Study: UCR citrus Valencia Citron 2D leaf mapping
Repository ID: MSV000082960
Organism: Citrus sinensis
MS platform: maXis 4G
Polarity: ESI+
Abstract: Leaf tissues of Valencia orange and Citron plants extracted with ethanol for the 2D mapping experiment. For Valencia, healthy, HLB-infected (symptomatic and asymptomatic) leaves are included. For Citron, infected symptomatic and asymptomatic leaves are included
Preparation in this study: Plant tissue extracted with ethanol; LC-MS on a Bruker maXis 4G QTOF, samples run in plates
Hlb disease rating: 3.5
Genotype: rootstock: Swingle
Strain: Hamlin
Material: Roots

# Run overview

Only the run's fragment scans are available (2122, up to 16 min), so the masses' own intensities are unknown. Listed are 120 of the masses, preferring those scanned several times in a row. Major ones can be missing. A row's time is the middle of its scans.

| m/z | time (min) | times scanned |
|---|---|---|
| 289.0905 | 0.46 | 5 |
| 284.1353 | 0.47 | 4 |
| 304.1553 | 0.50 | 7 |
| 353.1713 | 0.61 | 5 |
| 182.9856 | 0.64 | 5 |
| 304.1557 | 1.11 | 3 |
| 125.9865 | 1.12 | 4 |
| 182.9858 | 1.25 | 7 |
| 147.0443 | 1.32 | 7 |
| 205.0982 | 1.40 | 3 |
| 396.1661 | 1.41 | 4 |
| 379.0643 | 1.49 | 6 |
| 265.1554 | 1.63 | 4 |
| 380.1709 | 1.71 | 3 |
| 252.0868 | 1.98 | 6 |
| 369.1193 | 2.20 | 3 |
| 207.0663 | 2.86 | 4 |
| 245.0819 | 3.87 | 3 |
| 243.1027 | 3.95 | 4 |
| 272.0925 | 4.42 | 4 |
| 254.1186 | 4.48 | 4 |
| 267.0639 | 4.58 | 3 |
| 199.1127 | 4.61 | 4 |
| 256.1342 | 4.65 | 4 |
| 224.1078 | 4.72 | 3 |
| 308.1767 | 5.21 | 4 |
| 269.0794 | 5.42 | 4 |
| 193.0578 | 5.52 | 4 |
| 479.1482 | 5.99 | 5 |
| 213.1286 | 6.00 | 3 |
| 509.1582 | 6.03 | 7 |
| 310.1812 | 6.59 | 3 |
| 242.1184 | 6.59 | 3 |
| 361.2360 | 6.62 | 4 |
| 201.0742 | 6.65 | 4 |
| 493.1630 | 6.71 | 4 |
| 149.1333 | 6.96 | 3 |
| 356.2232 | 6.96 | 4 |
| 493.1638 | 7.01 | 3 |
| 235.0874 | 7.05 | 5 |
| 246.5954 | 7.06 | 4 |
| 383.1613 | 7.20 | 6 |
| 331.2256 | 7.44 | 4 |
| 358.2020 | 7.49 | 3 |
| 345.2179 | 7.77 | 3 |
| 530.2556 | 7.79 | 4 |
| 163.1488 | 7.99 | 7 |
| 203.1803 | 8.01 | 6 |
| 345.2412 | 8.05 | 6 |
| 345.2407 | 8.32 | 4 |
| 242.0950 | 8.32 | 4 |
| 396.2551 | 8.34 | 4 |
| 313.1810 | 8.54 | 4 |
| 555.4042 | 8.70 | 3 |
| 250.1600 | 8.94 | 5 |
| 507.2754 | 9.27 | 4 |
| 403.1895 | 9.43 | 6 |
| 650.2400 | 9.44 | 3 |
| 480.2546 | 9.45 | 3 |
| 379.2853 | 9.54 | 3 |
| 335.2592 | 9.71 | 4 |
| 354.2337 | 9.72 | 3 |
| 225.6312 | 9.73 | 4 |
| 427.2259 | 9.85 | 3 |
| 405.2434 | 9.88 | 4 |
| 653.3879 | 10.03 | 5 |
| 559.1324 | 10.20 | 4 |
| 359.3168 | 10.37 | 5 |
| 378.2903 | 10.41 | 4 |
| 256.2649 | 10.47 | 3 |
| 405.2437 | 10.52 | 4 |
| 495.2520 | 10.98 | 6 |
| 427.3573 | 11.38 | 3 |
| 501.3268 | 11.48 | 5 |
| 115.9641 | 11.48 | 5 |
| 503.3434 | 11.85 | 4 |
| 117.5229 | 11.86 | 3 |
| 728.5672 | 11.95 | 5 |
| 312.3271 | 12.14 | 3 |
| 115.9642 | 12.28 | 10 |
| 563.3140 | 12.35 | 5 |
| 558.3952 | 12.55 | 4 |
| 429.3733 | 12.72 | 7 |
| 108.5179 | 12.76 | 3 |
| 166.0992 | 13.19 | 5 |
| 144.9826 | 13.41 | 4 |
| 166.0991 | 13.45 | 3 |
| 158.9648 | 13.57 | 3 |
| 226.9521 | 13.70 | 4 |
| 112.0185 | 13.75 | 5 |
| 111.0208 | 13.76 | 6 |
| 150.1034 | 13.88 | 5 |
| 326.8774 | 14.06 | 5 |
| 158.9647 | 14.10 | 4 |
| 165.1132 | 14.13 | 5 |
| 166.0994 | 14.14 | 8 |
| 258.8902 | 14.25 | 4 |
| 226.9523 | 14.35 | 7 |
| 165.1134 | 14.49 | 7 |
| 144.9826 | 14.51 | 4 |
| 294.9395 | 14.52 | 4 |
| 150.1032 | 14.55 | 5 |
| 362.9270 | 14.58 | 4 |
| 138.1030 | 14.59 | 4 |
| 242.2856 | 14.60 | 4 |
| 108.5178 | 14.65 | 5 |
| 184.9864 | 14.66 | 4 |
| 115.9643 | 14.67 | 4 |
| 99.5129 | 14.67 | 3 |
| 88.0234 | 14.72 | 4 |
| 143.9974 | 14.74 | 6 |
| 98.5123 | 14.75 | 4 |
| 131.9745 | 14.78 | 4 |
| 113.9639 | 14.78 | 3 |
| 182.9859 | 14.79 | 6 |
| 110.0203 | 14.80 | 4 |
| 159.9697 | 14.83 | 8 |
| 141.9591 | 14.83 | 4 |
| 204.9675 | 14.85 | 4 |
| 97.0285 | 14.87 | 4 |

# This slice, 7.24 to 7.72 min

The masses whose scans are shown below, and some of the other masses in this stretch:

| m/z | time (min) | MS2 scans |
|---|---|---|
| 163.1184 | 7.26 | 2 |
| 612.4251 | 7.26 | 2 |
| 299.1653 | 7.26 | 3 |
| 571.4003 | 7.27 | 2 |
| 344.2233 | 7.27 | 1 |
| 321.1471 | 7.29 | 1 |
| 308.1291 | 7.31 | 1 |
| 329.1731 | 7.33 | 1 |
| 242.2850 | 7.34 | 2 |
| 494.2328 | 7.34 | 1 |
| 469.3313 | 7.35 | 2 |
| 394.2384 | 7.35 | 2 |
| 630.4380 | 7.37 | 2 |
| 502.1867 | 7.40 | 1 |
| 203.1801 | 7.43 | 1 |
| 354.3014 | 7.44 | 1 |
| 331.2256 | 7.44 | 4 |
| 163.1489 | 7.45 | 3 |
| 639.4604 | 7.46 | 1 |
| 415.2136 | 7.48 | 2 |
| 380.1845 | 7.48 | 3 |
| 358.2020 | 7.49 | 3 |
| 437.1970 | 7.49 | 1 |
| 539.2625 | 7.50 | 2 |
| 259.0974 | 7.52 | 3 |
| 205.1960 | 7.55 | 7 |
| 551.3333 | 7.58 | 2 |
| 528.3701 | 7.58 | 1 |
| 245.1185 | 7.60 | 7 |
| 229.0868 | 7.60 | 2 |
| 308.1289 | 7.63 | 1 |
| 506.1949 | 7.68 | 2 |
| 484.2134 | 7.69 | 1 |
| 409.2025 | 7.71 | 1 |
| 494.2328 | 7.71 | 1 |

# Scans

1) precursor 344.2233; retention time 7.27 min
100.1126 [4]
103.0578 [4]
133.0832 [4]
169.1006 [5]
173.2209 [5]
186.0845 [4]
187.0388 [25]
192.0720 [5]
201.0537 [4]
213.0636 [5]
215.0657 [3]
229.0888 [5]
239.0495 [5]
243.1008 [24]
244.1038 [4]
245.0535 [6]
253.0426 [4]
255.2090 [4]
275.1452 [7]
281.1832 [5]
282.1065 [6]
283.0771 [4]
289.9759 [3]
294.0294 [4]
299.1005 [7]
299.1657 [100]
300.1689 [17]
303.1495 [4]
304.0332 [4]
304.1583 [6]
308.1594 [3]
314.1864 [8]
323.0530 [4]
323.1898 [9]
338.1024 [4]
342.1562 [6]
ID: Ion formula probably C21H30NO3+. A better scan would help confirm this. Estimated probability 0.80.
Peak assignments: 299.1657 C19H23O3+ (C2H7N lost); 243.1008 C15H15O3+; 201.0537 C12H9O3+; 187.0388 C11H7O3+; 169.1006 C13H13+

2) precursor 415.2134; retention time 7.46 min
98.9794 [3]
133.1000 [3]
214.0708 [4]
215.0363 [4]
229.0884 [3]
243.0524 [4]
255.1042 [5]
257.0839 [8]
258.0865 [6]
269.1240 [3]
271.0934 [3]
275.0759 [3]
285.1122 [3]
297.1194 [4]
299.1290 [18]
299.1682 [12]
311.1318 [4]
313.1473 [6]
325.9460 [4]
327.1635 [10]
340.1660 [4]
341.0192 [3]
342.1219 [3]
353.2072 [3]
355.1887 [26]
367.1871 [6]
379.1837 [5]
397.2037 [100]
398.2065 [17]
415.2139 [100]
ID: C24H31O6+; most likely C24H30O6 as [M+H]+. No structure assigned. Estimated probability 0.94.
Peak assignments: 415.2139 C24H31O6+ (precursor); 397.2037 C24H29O5+ (H2O lost); 367.1871 C23H27O4+ (CH4O2 lost); 355.1887 C22H27O4+ (C2H4O2 lost); 299.1290 C18H19O4+

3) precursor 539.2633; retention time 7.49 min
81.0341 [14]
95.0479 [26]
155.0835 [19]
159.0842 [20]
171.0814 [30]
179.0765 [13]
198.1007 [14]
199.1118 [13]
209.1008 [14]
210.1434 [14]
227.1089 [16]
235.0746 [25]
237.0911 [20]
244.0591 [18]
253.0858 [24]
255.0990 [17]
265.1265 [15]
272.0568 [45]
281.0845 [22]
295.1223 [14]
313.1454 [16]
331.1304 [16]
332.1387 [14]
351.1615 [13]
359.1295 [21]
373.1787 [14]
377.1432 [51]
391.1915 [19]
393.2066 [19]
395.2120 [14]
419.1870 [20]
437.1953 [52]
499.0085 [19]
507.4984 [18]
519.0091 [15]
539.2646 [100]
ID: Ion formula probably C31H39O8+. A better scan would help confirm this. Estimated probability 0.79.
Peak assignments: 539.2646 C31H39O8+ (precursor); 437.1953 C26H29O6+; 419.1870 C26H27O5+; 393.2066 C25H29O4+; 391.1915 C25H27O4+; 373.1787 C25H25O3+; 351.1615 C22H23O4+; 331.1304 C22H19O3+; 313.1454 C19H21O4+; 265.1265 C11H21O7+; 255.0990 C16H15O3+; 253.0858 C16H13O3+; 237.0911 C16H13O2+; 235.0746 C16H11O2+; 209.1008 C8H17O6+; 199.1118 C14H15O+; 171.0814 C12H11O+; 95.0479 C6H7O+; 81.0341 C5H5O+

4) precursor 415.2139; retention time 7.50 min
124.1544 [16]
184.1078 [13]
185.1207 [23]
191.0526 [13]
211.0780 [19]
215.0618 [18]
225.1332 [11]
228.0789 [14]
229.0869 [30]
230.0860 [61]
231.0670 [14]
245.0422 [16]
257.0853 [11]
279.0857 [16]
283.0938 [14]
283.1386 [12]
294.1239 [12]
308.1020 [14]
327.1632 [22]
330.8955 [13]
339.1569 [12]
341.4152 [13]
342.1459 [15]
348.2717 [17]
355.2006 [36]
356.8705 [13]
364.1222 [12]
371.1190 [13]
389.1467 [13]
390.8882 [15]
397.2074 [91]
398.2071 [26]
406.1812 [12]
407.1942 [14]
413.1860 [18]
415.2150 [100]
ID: Ion formula probably C24H31O6+. A better scan would help confirm this. Much of the strong signal is not assigned to this ion.

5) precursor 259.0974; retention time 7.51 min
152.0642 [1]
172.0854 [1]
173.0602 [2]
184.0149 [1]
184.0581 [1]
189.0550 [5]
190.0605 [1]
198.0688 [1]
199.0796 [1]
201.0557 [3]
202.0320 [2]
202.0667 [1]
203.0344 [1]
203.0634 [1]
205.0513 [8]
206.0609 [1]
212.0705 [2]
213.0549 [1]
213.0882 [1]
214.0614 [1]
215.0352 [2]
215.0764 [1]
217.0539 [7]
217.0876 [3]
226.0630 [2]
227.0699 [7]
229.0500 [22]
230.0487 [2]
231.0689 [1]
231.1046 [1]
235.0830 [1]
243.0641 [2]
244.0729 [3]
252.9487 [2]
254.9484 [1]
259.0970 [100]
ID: C15H15O4+; most likely C15H14O4 as [M+H]+. No structure assigned. Estimated probability 0.87.
Peak assignments: 259.0970 C15H15O4+ (precursor); 243.0641 C14H11O4+ (CH4 lost); 229.0500 C13H9O4+ (C2H6 lost); 227.0699 C14H11O3+ (CH4O lost); 217.0876 C13H13O3+ (C2H2O lost); 215.0352 C12H7O4+ (C3H8 lost); 213.0549 C13H9O3+ (C2H6O lost); 203.0344 C11H7O4+ (C4H8 lost); 201.0557 C12H9O3+ (C3H6O lost); 189.0550 C11H9O3+ (C4H6O lost); 173.0602 C11H9O2+ (C4H6O2 lost)
Chance of each structure for C15H14O4 [M+H]+: Xanthoxyletin, COc1c2c(cc3oc(=O)ccc13)OC(C)(C)C=C2 24%; 5-Methoxyseselin, COc1cc2c(c3oc(=O)ccc13)C=CC(C)(C)O2 7%; something else 69%

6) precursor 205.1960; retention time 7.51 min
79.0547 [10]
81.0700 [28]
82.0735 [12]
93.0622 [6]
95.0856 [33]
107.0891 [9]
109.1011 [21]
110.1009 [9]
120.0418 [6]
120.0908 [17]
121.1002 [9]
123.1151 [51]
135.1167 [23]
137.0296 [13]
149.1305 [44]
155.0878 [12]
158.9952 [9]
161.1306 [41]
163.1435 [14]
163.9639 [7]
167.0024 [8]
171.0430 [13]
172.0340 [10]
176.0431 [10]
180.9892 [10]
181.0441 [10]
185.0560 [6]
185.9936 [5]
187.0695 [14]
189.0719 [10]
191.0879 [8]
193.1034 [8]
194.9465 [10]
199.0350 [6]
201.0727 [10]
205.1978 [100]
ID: Small ions: 135.1167 C10H15+, 109.1011 C8H13+, 95.0856 C7H11+, 81.0700 C6H9+, 79.0547 C6H7+.

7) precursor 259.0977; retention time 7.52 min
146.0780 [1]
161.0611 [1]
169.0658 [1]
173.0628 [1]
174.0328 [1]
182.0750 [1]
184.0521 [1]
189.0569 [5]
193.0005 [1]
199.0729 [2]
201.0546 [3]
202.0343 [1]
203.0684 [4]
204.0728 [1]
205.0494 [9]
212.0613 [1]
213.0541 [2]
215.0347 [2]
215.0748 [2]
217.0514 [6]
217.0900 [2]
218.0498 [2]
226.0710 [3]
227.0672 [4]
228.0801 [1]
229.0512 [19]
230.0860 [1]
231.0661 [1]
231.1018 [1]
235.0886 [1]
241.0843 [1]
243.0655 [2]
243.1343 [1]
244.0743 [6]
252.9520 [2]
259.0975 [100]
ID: C15H15O4+; most likely C15H14O4 as [M+H]+. No structure assigned. Estimated probability 0.86.
Peak assignments: 259.0975 C15H15O4+ (precursor); 243.0655 C14H11O4+ (CH4 lost); 241.0843 C15H13O3+ (H2O lost); 231.1018 C14H15O3+ (CO lost); 231.0661 C13H11O4+ (C2H4 lost); 229.0512 C13H9O4+ (C2H6 lost); 215.0347 C12H7O4+ (C3H8 lost); 213.0541 C13H9O3+ (C2H6O lost); 205.0494 C11H9O4+ (C4H6 lost); 203.0684 C12H11O3+ (C3H4O lost); 201.0546 C12H9O3+ (C3H6O lost); 169.0658 C12H9O+ (C3H6O3 lost)
Chance of each structure for C15H14O4 [M+H]+: Xanthoxyletin, COc1c2c(cc3oc(=O)ccc13)OC(C)(C)C=C2 24%; 5-Methoxyseselin, COc1cc2c(c3oc(=O)ccc13)C=CC(C)(C)O2 7%; something else 69%

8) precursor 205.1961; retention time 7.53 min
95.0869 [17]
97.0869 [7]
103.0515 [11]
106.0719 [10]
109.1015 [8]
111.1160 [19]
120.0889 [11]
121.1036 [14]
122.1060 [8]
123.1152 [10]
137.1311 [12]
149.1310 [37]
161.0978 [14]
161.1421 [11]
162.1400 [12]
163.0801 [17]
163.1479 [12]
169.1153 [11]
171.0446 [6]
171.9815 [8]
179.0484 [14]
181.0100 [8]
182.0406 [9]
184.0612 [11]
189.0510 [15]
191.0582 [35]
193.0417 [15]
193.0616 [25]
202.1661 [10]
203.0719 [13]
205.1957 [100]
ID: Ion formula probably C15H25+.

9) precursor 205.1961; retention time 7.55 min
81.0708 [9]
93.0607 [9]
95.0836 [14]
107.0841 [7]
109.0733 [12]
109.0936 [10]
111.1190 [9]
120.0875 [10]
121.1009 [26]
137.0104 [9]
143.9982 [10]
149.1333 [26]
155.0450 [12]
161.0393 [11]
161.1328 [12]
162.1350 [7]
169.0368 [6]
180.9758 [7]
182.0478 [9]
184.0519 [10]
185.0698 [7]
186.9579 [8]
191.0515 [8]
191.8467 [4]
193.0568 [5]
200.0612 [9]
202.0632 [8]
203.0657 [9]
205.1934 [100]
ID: Ion formula probably C15H25+.

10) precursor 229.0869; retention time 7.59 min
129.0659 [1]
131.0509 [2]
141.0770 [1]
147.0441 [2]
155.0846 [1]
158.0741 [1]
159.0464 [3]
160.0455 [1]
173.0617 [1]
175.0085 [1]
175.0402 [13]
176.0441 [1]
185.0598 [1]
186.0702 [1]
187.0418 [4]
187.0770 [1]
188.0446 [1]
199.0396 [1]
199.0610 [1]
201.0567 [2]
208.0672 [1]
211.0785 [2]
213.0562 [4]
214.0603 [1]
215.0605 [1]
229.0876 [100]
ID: C14H13O3+; most likely C14H12O3 as [M+H]+. No structure assigned. Estimated probability 0.80. Class: Coumarins and derivatives. A better scan would help confirm this.
Peak assignments: 229.0876 C14H13O3+ (precursor); 213.0562 C13H9O3+ (CH4 lost); 199.0396 C12H7O3+ (C2H6 lost); 185.0598 C12H9O2+ (C2H4O lost); 175.0402 C10H7O3+ (C4H6 lost); 155.0846 C12H11+ (C2H2O3 lost); 147.0441 C9H7O2+ (C5H6O lost)
Chance of each structure for C14H12O3 [M+H]+: Seselin, CC1(C)C=Cc2c(ccc3ccc(=O)oc23)O1 8%; angenomalin, C=C(C)C1Cc2c(ccc3ccc(=O)oc23)O1 7%; something else 85%

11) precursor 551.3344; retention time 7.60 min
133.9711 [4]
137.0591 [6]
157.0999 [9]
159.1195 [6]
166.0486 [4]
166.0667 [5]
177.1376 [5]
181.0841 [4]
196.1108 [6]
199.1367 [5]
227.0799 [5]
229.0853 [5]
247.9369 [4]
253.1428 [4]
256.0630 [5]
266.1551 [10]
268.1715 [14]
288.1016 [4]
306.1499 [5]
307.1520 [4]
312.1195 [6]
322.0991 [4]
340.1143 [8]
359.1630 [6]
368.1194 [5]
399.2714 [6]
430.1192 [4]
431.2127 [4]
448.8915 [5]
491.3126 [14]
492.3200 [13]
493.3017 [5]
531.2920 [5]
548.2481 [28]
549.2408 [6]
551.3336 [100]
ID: Ion formula C32H48NaO6+; adduct and structure open. A better scan would help confirm this.

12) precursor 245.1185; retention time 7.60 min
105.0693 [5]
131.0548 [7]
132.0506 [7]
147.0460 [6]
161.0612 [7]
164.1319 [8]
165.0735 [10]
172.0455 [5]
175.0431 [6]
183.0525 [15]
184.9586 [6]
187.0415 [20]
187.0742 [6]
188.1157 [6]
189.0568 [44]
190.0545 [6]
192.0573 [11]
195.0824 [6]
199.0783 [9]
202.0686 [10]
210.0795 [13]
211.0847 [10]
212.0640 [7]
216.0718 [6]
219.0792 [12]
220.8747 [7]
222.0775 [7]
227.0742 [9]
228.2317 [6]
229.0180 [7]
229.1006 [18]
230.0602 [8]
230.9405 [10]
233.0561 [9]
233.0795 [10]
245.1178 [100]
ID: Ion formula probably C15H17O3+. A better scan would help confirm this.

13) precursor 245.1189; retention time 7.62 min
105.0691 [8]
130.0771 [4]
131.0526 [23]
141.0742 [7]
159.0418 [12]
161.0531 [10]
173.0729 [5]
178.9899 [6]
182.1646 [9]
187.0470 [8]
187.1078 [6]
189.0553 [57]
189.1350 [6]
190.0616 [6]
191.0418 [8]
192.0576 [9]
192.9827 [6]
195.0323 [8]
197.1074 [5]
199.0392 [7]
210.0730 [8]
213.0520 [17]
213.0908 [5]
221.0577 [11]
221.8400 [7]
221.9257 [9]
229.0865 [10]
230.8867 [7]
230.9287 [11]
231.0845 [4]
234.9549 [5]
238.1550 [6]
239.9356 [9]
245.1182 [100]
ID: Tentatively Osthole, COc1ccc2ccc(=O)oc2c1CC=C(C)C or a related isomer (C15H16O3, [M+H]+).

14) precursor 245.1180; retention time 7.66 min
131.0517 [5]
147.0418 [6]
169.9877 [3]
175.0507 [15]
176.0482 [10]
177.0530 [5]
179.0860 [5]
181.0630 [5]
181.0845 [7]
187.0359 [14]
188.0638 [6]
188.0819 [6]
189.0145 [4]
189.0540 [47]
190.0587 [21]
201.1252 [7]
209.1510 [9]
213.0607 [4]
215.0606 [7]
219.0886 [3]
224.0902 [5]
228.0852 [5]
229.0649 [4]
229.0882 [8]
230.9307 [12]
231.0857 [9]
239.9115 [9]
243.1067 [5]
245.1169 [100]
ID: C15H17O3+; most likely C15H16O3 as [M+H]+. No structure assigned.

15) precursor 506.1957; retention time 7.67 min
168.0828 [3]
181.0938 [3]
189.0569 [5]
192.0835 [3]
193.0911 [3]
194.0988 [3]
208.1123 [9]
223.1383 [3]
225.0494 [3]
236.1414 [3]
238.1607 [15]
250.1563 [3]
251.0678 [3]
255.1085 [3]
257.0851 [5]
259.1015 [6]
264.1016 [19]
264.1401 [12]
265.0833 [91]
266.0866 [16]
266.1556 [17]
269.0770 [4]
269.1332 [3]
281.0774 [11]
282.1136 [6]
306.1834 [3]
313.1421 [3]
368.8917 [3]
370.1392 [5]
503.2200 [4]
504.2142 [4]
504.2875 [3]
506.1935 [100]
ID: Ion formula probably C30H29NNaO5+. Estimated probability 0.62.
Peak assignments: 506.1935 C30H29NNaO5+ (precursor); 370.1392 C22H21NNaO3+; 282.1136 C17H16NO3+; 281.0774 C15H14NaO4+; 269.0770 C14H14NaO4+; 266.1556 C18H20NO+; 264.1401 C18H18NO+; 238.1607 C17H20N+; 208.1123 C15H14N+
Chance of each structure for C30H29NO5 [M+Na]+: COc1ccc2ccc(=O)oc2c1C=CC1(C)CC(C=C(C)C)c2c(c3ccccc3n(C)c2=O)O1 (in silico) 14%; something else 86%

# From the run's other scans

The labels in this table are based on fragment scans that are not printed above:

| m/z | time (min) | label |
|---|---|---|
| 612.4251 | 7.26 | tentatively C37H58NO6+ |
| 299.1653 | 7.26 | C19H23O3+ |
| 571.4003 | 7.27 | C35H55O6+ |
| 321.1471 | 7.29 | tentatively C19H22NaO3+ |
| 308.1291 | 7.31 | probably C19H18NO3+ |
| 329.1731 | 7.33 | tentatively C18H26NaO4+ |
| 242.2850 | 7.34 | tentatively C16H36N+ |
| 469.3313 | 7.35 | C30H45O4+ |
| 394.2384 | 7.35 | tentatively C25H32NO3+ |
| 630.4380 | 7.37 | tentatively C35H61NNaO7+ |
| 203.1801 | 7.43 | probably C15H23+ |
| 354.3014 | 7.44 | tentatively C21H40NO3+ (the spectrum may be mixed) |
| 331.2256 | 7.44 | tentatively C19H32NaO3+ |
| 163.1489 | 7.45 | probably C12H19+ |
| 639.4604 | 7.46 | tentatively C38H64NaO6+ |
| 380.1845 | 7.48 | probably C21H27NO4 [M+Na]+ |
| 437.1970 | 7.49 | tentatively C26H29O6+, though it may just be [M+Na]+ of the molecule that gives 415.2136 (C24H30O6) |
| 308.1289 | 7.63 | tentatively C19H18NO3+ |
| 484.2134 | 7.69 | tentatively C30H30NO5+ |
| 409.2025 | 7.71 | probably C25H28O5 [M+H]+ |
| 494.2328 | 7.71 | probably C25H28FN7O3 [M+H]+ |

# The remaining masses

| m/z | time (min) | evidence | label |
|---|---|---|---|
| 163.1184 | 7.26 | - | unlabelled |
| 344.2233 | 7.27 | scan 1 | tentatively C21H30NO3+ |
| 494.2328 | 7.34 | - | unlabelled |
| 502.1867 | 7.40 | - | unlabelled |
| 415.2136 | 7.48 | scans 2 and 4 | probably C24H30O6 [M+H]+ |
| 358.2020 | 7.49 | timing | probably [M+H]+ of the molecule that gives 380.1845 (C21H27NO4) |
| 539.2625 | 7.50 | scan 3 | tentatively C31H39O8+ |
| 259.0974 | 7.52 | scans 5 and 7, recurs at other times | probably C15H14O4 [M+H]+ (perhaps background, or a peak's tail) |
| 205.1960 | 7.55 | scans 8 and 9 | tentatively C15H25+ |
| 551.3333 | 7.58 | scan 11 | probably C32H48NaO6+ |
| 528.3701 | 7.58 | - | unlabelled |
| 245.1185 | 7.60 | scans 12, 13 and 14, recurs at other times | tentatively Osthole or an isomer, C15H16O3 [M+H]+ (perhaps background, or a peak's tail) |
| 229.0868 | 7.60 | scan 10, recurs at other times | probably C14H12O3 [M+H]+ (perhaps background, or a peak's tail) |
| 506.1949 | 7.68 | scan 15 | tentatively C30H29NNaO5+ |

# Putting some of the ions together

- At 7.48 min, 2 masses probably come from one molecule, C21H27NO4: 380.1845 [M+Na]+ and 358.2020 [M+H]+.